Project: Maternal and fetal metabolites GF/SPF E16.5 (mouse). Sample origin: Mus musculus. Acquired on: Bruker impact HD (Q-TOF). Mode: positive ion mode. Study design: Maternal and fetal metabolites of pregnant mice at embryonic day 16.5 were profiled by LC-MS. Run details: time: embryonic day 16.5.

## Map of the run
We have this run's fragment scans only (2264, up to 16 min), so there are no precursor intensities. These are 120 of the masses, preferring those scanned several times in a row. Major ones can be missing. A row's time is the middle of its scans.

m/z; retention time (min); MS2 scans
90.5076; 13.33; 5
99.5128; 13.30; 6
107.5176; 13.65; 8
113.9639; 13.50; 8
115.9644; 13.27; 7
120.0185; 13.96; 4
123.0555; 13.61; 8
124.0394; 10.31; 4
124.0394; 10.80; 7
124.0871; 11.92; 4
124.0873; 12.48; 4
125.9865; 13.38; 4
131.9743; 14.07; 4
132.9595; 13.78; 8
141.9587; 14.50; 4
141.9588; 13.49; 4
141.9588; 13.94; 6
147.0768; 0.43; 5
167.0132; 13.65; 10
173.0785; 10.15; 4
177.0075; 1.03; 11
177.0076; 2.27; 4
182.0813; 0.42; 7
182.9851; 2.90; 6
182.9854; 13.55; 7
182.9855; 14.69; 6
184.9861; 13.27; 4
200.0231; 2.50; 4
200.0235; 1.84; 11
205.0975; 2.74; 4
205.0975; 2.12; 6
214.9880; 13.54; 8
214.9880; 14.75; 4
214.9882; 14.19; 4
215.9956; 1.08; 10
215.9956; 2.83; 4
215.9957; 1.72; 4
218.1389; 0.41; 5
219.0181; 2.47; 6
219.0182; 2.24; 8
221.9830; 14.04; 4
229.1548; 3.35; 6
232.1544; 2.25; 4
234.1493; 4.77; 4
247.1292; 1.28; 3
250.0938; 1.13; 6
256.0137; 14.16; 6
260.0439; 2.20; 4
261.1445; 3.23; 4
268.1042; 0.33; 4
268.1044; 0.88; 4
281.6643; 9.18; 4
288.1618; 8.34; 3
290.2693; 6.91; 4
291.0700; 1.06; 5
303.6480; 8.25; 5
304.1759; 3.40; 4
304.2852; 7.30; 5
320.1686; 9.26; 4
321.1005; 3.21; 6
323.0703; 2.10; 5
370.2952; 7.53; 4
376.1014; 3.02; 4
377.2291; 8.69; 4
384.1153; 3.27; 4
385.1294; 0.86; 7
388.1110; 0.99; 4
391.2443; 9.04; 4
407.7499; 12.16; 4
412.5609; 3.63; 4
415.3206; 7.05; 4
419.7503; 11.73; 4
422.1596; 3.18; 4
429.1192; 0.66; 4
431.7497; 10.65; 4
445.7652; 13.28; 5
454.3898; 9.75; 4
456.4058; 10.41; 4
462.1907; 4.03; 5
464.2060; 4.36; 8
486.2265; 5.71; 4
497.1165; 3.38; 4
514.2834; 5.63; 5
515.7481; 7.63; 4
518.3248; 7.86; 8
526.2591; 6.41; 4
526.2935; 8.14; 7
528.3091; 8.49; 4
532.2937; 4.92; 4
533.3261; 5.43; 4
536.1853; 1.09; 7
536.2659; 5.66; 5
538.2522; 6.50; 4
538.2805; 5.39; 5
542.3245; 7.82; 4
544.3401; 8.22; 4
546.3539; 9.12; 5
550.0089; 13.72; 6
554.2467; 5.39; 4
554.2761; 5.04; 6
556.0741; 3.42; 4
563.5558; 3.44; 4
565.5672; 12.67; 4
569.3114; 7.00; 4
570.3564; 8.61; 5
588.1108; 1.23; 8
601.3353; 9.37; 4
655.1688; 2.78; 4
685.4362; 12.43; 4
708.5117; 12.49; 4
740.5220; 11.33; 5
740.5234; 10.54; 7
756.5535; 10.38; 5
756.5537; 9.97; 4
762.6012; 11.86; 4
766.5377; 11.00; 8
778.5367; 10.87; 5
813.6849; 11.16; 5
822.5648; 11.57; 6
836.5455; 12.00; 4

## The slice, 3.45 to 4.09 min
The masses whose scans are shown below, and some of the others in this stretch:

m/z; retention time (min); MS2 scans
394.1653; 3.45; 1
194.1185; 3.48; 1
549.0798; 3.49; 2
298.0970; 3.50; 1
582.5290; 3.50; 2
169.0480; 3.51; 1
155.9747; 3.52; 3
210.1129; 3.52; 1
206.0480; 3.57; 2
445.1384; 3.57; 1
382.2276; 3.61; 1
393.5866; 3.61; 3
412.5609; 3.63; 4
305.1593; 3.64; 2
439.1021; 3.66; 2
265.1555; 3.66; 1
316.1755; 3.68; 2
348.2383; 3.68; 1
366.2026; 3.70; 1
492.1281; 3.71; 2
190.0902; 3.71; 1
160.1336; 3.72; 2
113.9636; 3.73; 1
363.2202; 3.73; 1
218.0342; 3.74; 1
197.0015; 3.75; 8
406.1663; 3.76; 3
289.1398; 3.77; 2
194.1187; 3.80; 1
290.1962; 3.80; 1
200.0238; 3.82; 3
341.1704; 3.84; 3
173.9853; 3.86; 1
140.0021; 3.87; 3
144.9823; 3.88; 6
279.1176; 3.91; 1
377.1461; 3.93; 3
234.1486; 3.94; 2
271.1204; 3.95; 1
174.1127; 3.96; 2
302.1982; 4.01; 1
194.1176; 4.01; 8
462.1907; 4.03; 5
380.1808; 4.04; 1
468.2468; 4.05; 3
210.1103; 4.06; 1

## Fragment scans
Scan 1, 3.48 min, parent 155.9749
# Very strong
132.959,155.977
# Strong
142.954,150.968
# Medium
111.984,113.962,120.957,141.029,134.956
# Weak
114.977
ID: Likely inorganic or metal-containing ion. (p = 0.80)

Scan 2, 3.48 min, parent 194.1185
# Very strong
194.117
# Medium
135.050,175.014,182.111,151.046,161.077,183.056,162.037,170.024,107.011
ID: Best ion formula, uncertain: C11H16NO2+. This scan alone may not settle the call. Much of the strong signal is not assigned to this ion.

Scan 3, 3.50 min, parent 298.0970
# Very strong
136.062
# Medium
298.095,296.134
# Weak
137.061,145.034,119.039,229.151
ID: Best structure, with high confidence: 5'-methylthioadenosine, CSCC1OC(n2cnc3c(N)ncnc32)C(O)C1O (C11H15N5O3S, [M+H]+). (p = 0.92). Likely class: 5'-deoxyribonucleosides.
Peak assignments:
  136.062 C5H6N5+ protonated adenine
  298.095 C11H16N5O3S+ (precursor)
Structure candidates for C11H15N5O3S [M+H]+, most likely first:
  5'-methylthioadenosine, CSCC1OC(n2cnc3c(N)ncnc32)C(O)C1O: 0.92
  other: 0.08

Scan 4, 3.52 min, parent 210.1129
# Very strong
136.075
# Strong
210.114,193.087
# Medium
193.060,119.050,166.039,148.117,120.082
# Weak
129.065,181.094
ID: C11H16NO3+; most likely C11H15NO3 as [M+H]+. No structure assigned. (p = 0.90). Likely class: Carboxylic acids and derivatives.
Peak assignments:
  136.075 C8H10NO+ (C3H6O2 lost)
  193.087 C11H13O3+ (NH3 lost)
  210.114 C11H16NO3+ (precursor)
Structure candidates for C11H15NO3 [M+H]+, most likely first:
  Tyrosine ethyl ester, CCOC(=O)C(N)Cc1ccc(O)cc1: 0.36
  other: 0.64

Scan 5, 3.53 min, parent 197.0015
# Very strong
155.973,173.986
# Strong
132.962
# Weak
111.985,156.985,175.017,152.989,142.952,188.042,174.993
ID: Likely inorganic or metal-containing ion. (p = 0.80)

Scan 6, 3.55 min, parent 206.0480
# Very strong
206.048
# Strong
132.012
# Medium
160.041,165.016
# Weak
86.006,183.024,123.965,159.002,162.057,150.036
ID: Tentatively Telmesteine, CCOC(=O)N1CSCC1C(=O)O (C7H11NO4S, [M+H]+). (p = 0.56). Likely class: Carboxylic acids and derivatives.
Peak assignments:
  86.006 C3H4NS+ (C4H8O4 lost)
  132.012 C4H6NO2S+ (C3H6O2 lost)
  206.048 C7H12NO4S+ (precursor)
Structure candidates for C7H11NO4S [M+H]+, most likely first:
  Telmesteine, CCOC(=O)N1CSCC1C(=O)O: 0.56
  2-ethoxycarbonyl-1,3-thiazolidine-4-carboxylic acid, CCOC(=O)C1NC(C(=O)O)CS1: 0.07
  4-ethoxycarbonyl-1,3-thiazolidine-2-carboxylic acid, CCOC(=O)C1CSC(C(=O)O)N1: 0.05
  other: 0.32

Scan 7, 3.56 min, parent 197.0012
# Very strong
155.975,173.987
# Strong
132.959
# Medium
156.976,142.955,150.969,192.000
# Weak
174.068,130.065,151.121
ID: Likely inorganic or metal-containing ion. (p = 0.80)

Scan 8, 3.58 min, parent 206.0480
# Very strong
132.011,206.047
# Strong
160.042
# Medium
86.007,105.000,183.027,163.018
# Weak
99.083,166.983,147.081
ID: Tentatively Telmesteine, CCOC(=O)N1CSCC1C(=O)O (C7H11NO4S, [M+H]+). (p = 0.56). Likely class: Carboxylic acids and derivatives.
Peak assignments:
  105.000 C3H5O2S+ (C4H7NO2 lost)
  132.011 C4H6NO2S+ (C3H6O2 lost)
  160.042 C6H10NO2S+ (CH2O2 lost)
  206.047 C7H12NO4S+ (precursor)
Structure candidates for C7H11NO4S [M+H]+, most likely first:
  Telmesteine, CCOC(=O)N1CSCC1C(=O)O: 0.56
  2-ethoxycarbonyl-1,3-thiazolidine-4-carboxylic acid, CCOC(=O)C1NC(C(=O)O)CS1: 0.04
  other: 0.40

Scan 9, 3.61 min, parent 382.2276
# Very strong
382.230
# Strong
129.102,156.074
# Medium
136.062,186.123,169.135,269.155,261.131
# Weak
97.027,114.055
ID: Low-mass fragments fit 136.062 C5H6N5+, 114.055 C5H8NO2+. Formula: undetermined. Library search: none.

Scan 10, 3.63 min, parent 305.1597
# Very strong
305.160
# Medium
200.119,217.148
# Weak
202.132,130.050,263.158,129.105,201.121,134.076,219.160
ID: Mass differences fit C3H2O3 to 219.160. Low-mass fragments fit 130.050 C5H8NO3+. Formula: undetermined. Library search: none.

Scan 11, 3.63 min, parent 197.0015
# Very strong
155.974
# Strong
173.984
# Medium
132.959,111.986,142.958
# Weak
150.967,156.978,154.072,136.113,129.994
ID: Likely inorganic or metal-containing ion. (p = 0.80)

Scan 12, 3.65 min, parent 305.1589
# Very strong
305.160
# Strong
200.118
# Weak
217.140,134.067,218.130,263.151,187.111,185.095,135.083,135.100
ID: Formula: undetermined. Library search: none.

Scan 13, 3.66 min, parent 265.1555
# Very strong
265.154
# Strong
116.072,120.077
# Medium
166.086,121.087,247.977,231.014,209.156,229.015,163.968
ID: Best ion formula, uncertain: C14H21N2O3+.

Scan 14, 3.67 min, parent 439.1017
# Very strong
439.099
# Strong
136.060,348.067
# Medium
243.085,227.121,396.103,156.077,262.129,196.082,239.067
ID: Low-mass fragments fit 156.077 C6H10N3O2+. Formula: undetermined. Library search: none.

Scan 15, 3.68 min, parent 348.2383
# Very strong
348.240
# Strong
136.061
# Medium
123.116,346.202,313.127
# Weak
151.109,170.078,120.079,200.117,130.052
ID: Formula: undetermined. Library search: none.

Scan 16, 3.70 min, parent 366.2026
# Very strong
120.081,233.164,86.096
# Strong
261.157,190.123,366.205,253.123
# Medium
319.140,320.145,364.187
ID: Best ion formula, uncertain: C18H28N3O5+. (p = 0.82).
Peak assignments:
  86.096 C5H12N+
  120.081 C8H10N+
  190.123 C12H16NO+ (C6H12N2O4 lost)
  233.164 C14H21N2O+ (C4H7NO4 lost)
  253.123 C17H17O2+
  319.140 C17H21NO5+•
  366.205 C18H28N3O5+ (precursor)
Structure candidates for C18H27N3O5 [M+H]+, most likely first:
  Leu-Phe-Ser, CC(C)CC(N)C(=O)NC(Cc1ccccc1)C(=O)NC(CO)C(=O)O: 0.14
  Ile-Phe-Ser, CCC(C)C(N)C(=O)NC(Cc1ccccc1)C(=O)NC(CO)C(=O)O: 0.12
  Leu-Ser-Phe, CC(C)CC(N)C(=O)NC(CO)C(=O)NC(Cc1ccccc1)C(=O)O: 0.11
  Phe-Leu-Ser, CC(C)CC(NC(=O)C(N)Cc1ccccc1)C(=O)NC(CO)C(=O)O: 0.08
  Phe-Ile-Ser, CCC(C)C(NC(=O)C(N)Cc1ccccc1)C(=O)NC(CO)C(=O)O: 0.08
  other: 0.47

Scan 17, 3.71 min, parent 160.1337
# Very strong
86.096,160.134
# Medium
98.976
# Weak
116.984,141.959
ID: Ion formula C8H18NO2+; adduct and structure open. (p = 0.99).
Peak assignments:
  86.096 C5H12N+ (C3H6O2 lost)
  160.134 C8H18NO2+ (precursor)

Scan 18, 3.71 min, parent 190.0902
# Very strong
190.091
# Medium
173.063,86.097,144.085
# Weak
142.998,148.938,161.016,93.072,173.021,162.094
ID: C8H16NO2S+; most likely C8H15NO2S as [M+H]+. No structure assigned.

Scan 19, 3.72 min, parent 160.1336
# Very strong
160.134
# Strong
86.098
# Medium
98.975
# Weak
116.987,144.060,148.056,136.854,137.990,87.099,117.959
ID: Best ion formula, uncertain: C8H18NO2+. The call may need more than this one scan.

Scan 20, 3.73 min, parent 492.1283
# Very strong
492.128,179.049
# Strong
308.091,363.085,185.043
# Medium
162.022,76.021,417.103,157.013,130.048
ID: Best ion formula, uncertain: C18H26N3O11S+. (p = 0.55). Likely class: Carboxylic acids and derivatives.
Peak assignments:
  157.013 C6H5O5+
  162.022 C5H8NO3S+
  185.043 C6H7N3O4+•
  308.091 C10H18N3O6S+ (C8H8O5 lost)
  363.085 C13H19N2O8S+ (C5H7NO3 lost)
  492.128 C18H26N3O11S+ (precursor)

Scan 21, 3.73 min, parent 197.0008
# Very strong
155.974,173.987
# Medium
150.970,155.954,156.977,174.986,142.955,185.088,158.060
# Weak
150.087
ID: Likely inorganic or metal-containing ion. (p = 0.80)

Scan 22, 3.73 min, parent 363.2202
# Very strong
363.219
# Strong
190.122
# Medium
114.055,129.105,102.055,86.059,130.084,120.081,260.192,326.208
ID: Low-mass fragments fit 120.081 C8H10N+, 114.055 C5H8NO2+, 102.055 C4H8NO2+. Formula: undetermined. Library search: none.

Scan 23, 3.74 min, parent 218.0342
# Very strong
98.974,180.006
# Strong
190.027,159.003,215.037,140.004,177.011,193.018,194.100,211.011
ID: Formula: undetermined. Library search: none.

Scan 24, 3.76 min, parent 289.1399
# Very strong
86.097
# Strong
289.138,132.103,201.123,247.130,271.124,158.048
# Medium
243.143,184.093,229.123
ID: C12H21N2O6+; most likely C12H20N2O6 as [M+H]+. No structure assigned. (p = 0.75). Likely class: Carboxylic acids and derivatives.
Peak assignments:
  86.097 C5H12N+
  132.103 C6H14NO2+ (C6H7NO4 lost)
  158.048 C9H6N2O+•
  201.123 C9H17N2O3+ (C3H4O3 lost)
  289.138 C12H21N2O6+ (precursor)

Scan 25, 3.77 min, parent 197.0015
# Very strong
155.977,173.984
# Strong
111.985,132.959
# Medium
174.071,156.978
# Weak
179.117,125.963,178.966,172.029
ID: Likely inorganic or metal-containing ion. (p = 0.80)

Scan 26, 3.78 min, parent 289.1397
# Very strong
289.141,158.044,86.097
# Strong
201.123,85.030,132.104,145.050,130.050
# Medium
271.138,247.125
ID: Best ion formula, uncertain: C12H21N2O6+.

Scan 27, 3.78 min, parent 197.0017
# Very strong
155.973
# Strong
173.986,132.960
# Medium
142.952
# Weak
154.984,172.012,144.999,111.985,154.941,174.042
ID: Likely inorganic or metal-containing ion. (p = 0.80)

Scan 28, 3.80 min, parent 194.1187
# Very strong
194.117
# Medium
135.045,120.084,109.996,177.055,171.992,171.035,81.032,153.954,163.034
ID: Ion formula C11H16NO2+; adduct and structure open. This scan alone may not settle the call.

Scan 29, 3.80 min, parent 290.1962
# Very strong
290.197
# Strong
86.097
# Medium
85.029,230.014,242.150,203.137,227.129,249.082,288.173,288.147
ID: Level 3: CAR 7:0;O | C14H27NO5 | [M+H]+. The places of the oxygens and of any double bond are not determined.
Peak assignments:
  85.029 C4H5O2+
  86.097 C5H12N+
  290.197 C14H28NO5+ (precursor)

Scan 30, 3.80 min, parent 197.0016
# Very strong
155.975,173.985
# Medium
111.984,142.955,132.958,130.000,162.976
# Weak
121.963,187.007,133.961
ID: Likely inorganic or metal-containing ion. (p = 0.80)

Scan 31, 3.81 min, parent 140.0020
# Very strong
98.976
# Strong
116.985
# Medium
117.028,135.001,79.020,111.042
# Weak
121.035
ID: Likely inorganic or metal-containing ion. (p = 0.80)

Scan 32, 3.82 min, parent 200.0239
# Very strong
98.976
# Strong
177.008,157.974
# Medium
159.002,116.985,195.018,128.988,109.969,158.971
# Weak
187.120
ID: Likely calcium adduct ion: CaC6H10NO4+. This scan alone may not settle the call. (p = 0.94)

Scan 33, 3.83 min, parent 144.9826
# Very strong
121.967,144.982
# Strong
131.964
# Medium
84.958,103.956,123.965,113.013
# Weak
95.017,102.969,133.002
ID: Likely inorganic or metal-containing ion. (p = 0.80)

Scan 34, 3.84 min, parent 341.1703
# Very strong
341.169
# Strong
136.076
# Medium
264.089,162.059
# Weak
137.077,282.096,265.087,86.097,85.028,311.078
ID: Mass differences fit C3H9N to 282.096. Low-mass fragments fit 136.076 C8H10NO+, 86.097 C5H12N+, 85.028 C4H5O2+. Formula: undetermined. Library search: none.

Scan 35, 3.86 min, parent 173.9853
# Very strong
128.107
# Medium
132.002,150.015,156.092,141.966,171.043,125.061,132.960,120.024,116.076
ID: Formula: undetermined. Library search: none.

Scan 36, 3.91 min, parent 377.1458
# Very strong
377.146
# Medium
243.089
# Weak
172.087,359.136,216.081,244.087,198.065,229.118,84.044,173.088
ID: Formula C17H20N4O6, ion [M+H]+. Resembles Riboflavin (Cc1cc2nc3c(O)nc(=O)nc-3n(CC(O)C(O)C(O)CO)c2cc1C) but not peak for peak; possibly an isomer. (Organoheterocyclic compounds > Pteridines and derivatives).
Peak assignments:
  172.087 C10H10N3+
  243.089 C12H11N4O2+ (C5H10O4 lost)
  359.136 C17H19N4O5+ (H2O lost)
  377.146 C17H21N4O6+ (precursor)

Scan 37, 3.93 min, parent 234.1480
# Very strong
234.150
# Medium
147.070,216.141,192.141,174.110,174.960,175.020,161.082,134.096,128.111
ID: Best ion formula, uncertain: C14H20NO2+. The call may need more than this one scan.

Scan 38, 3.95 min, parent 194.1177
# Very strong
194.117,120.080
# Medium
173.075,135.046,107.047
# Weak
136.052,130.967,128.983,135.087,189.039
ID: C11H16NO2+; most likely C11H15NO2 as [M+H]+. No structure assigned. (p = 0.99).
Peak assignments:
  120.080 C8H10N+ (C3H6O2 lost)
  136.052 C8H8O2+•
  194.117 C11H16NO2+ (precursor)
Structure candidates for C11H15NO2 [M+H]+, most likely first:
  Ethyl L-phenylalanate, CCOC(=O)C(N)Cc1ccccc1: 0.39
  other: 0.61

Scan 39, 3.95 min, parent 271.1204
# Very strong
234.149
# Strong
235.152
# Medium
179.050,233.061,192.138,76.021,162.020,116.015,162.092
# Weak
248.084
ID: Formula: undetermined. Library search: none.

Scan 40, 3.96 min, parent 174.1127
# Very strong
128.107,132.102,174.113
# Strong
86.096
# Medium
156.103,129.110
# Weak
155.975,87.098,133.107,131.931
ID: C8H15NO3, seen as [M+H]+. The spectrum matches N-acetyl-l-leucine, C(=O)(O)C(CC(C)C)NC(C)=O (MSI level 2). No standard was run, so an isomer is possible. Compound class: Carboxylic acids and derivatives.
Peak assignments:
  86.096 C5H12N+ (C3H4O3 lost)
  128.107 C7H14NO+ (CH2O2 lost)
  132.102 C6H14NO2+ (C2H2O lost)
  156.103 C8H14NO2+ (H2O lost)
  174.113 C8H16NO3+ (precursor)

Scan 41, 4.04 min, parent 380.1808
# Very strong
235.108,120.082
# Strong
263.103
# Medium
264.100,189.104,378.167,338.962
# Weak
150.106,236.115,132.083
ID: Best ion formula, uncertain: C18H26N3O6+. (p = 0.58).
Peak assignments:
  235.108 C12H15N2O3+ (C6H11NO3 lost)
  263.103 C13H15N2O4+ (C5H11NO2 lost)
  264.100 C14H16O5+•
Structure candidates, most likely first:
  Asp-Phe-Val, CC(C)C(NC(=O)C(Cc1ccccc1)NC(=O)C(N)CC(=O)O)C(=O)O as [M+H]+: 0.22
  CC(C)(C)OC(=O)NC(Cc1ccccc1)C(=O)ON1C(=O)CCC1=O as [M+NH4]+: 0.12
  Phe-Asp-Val, CC(C)C(NC(=O)C(CC(=O)O)NC(=O)C(N)Cc1ccccc1)C(=O)O as [M+H]+: 0.05
  CC(C)C(NC(=O)C(Cc1ccccc1)NC(=O)C(CO)NC=O)C(=O)O as [M+H]+ (in silico): 0.03
  other: 0.58

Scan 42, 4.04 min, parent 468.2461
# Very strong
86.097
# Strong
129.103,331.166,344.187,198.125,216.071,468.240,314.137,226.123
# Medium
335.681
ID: Low-mass fragments fit 86.097 C5H12N+. Formula: undetermined. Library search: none.

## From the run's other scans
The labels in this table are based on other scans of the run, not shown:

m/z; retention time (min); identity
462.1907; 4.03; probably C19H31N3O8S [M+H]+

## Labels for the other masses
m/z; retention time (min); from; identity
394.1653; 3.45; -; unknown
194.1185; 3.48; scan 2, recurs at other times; tentatively C11H16NO2+ (the spectrum may be mixed) (perhaps background, or a peak's tail)
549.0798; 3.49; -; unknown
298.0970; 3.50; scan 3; 5'-methylthioadenosine, C11H15N5O3S [M+H]+
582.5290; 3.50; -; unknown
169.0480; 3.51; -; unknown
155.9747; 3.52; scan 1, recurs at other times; probably an inorganic or metal-containing ion (perhaps background, or a peak's tail)
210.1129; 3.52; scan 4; probably C11H15NO3 [M+H]+
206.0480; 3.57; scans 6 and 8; tentatively Telmesteine, C7H11NO4S [M+H]+
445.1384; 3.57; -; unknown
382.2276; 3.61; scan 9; unknown
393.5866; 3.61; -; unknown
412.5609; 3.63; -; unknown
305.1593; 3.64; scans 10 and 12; unknown
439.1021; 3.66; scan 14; unknown
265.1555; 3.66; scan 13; tentatively C14H21N2O3+
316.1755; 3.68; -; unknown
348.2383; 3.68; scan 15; unknown
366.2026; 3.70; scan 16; tentatively C18H28N3O5+
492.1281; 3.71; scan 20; tentatively C18H26N3O11S+
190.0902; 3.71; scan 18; probably C8H15NO2S [M+H]+
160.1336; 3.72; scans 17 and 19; C8H18NO2+
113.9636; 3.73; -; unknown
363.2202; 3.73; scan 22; unknown
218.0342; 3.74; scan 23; unknown
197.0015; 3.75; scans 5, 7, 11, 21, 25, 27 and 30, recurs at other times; probably an inorganic or metal-containing ion (perhaps background, or a peak's tail)
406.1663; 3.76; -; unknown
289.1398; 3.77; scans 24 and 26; probably C12H20N2O6 [M+H]+
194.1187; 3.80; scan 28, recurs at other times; probably C11H16NO2+ (perhaps background, or a peak's tail)
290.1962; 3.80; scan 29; CAR 7:0;O, C14H27NO5 [M+H]+
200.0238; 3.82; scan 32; probably a calcium adduct ion
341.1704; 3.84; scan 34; unknown
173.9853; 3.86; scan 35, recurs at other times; unknown (perhaps background, or a peak's tail)
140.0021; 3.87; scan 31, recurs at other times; probably an inorganic or metal-containing ion (perhaps background, or a peak's tail)
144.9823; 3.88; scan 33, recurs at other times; probably an inorganic or metal-containing ion (perhaps background, or a peak's tail)
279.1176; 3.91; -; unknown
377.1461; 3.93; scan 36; tentatively Riboflavin or an isomer, C17H20N4O6 [M+H]+
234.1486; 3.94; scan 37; tentatively C14H20NO2+
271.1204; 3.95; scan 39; unknown
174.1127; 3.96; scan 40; putatively N-acetyl-l-leucine or an isomer, C8H15NO3 [M+H]+
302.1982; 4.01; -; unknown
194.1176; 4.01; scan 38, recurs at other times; probably C11H15NO2 [M+H]+ (perhaps background, or a peak's tail)
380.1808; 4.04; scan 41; tentatively C18H26N3O6+
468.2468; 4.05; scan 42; unknown
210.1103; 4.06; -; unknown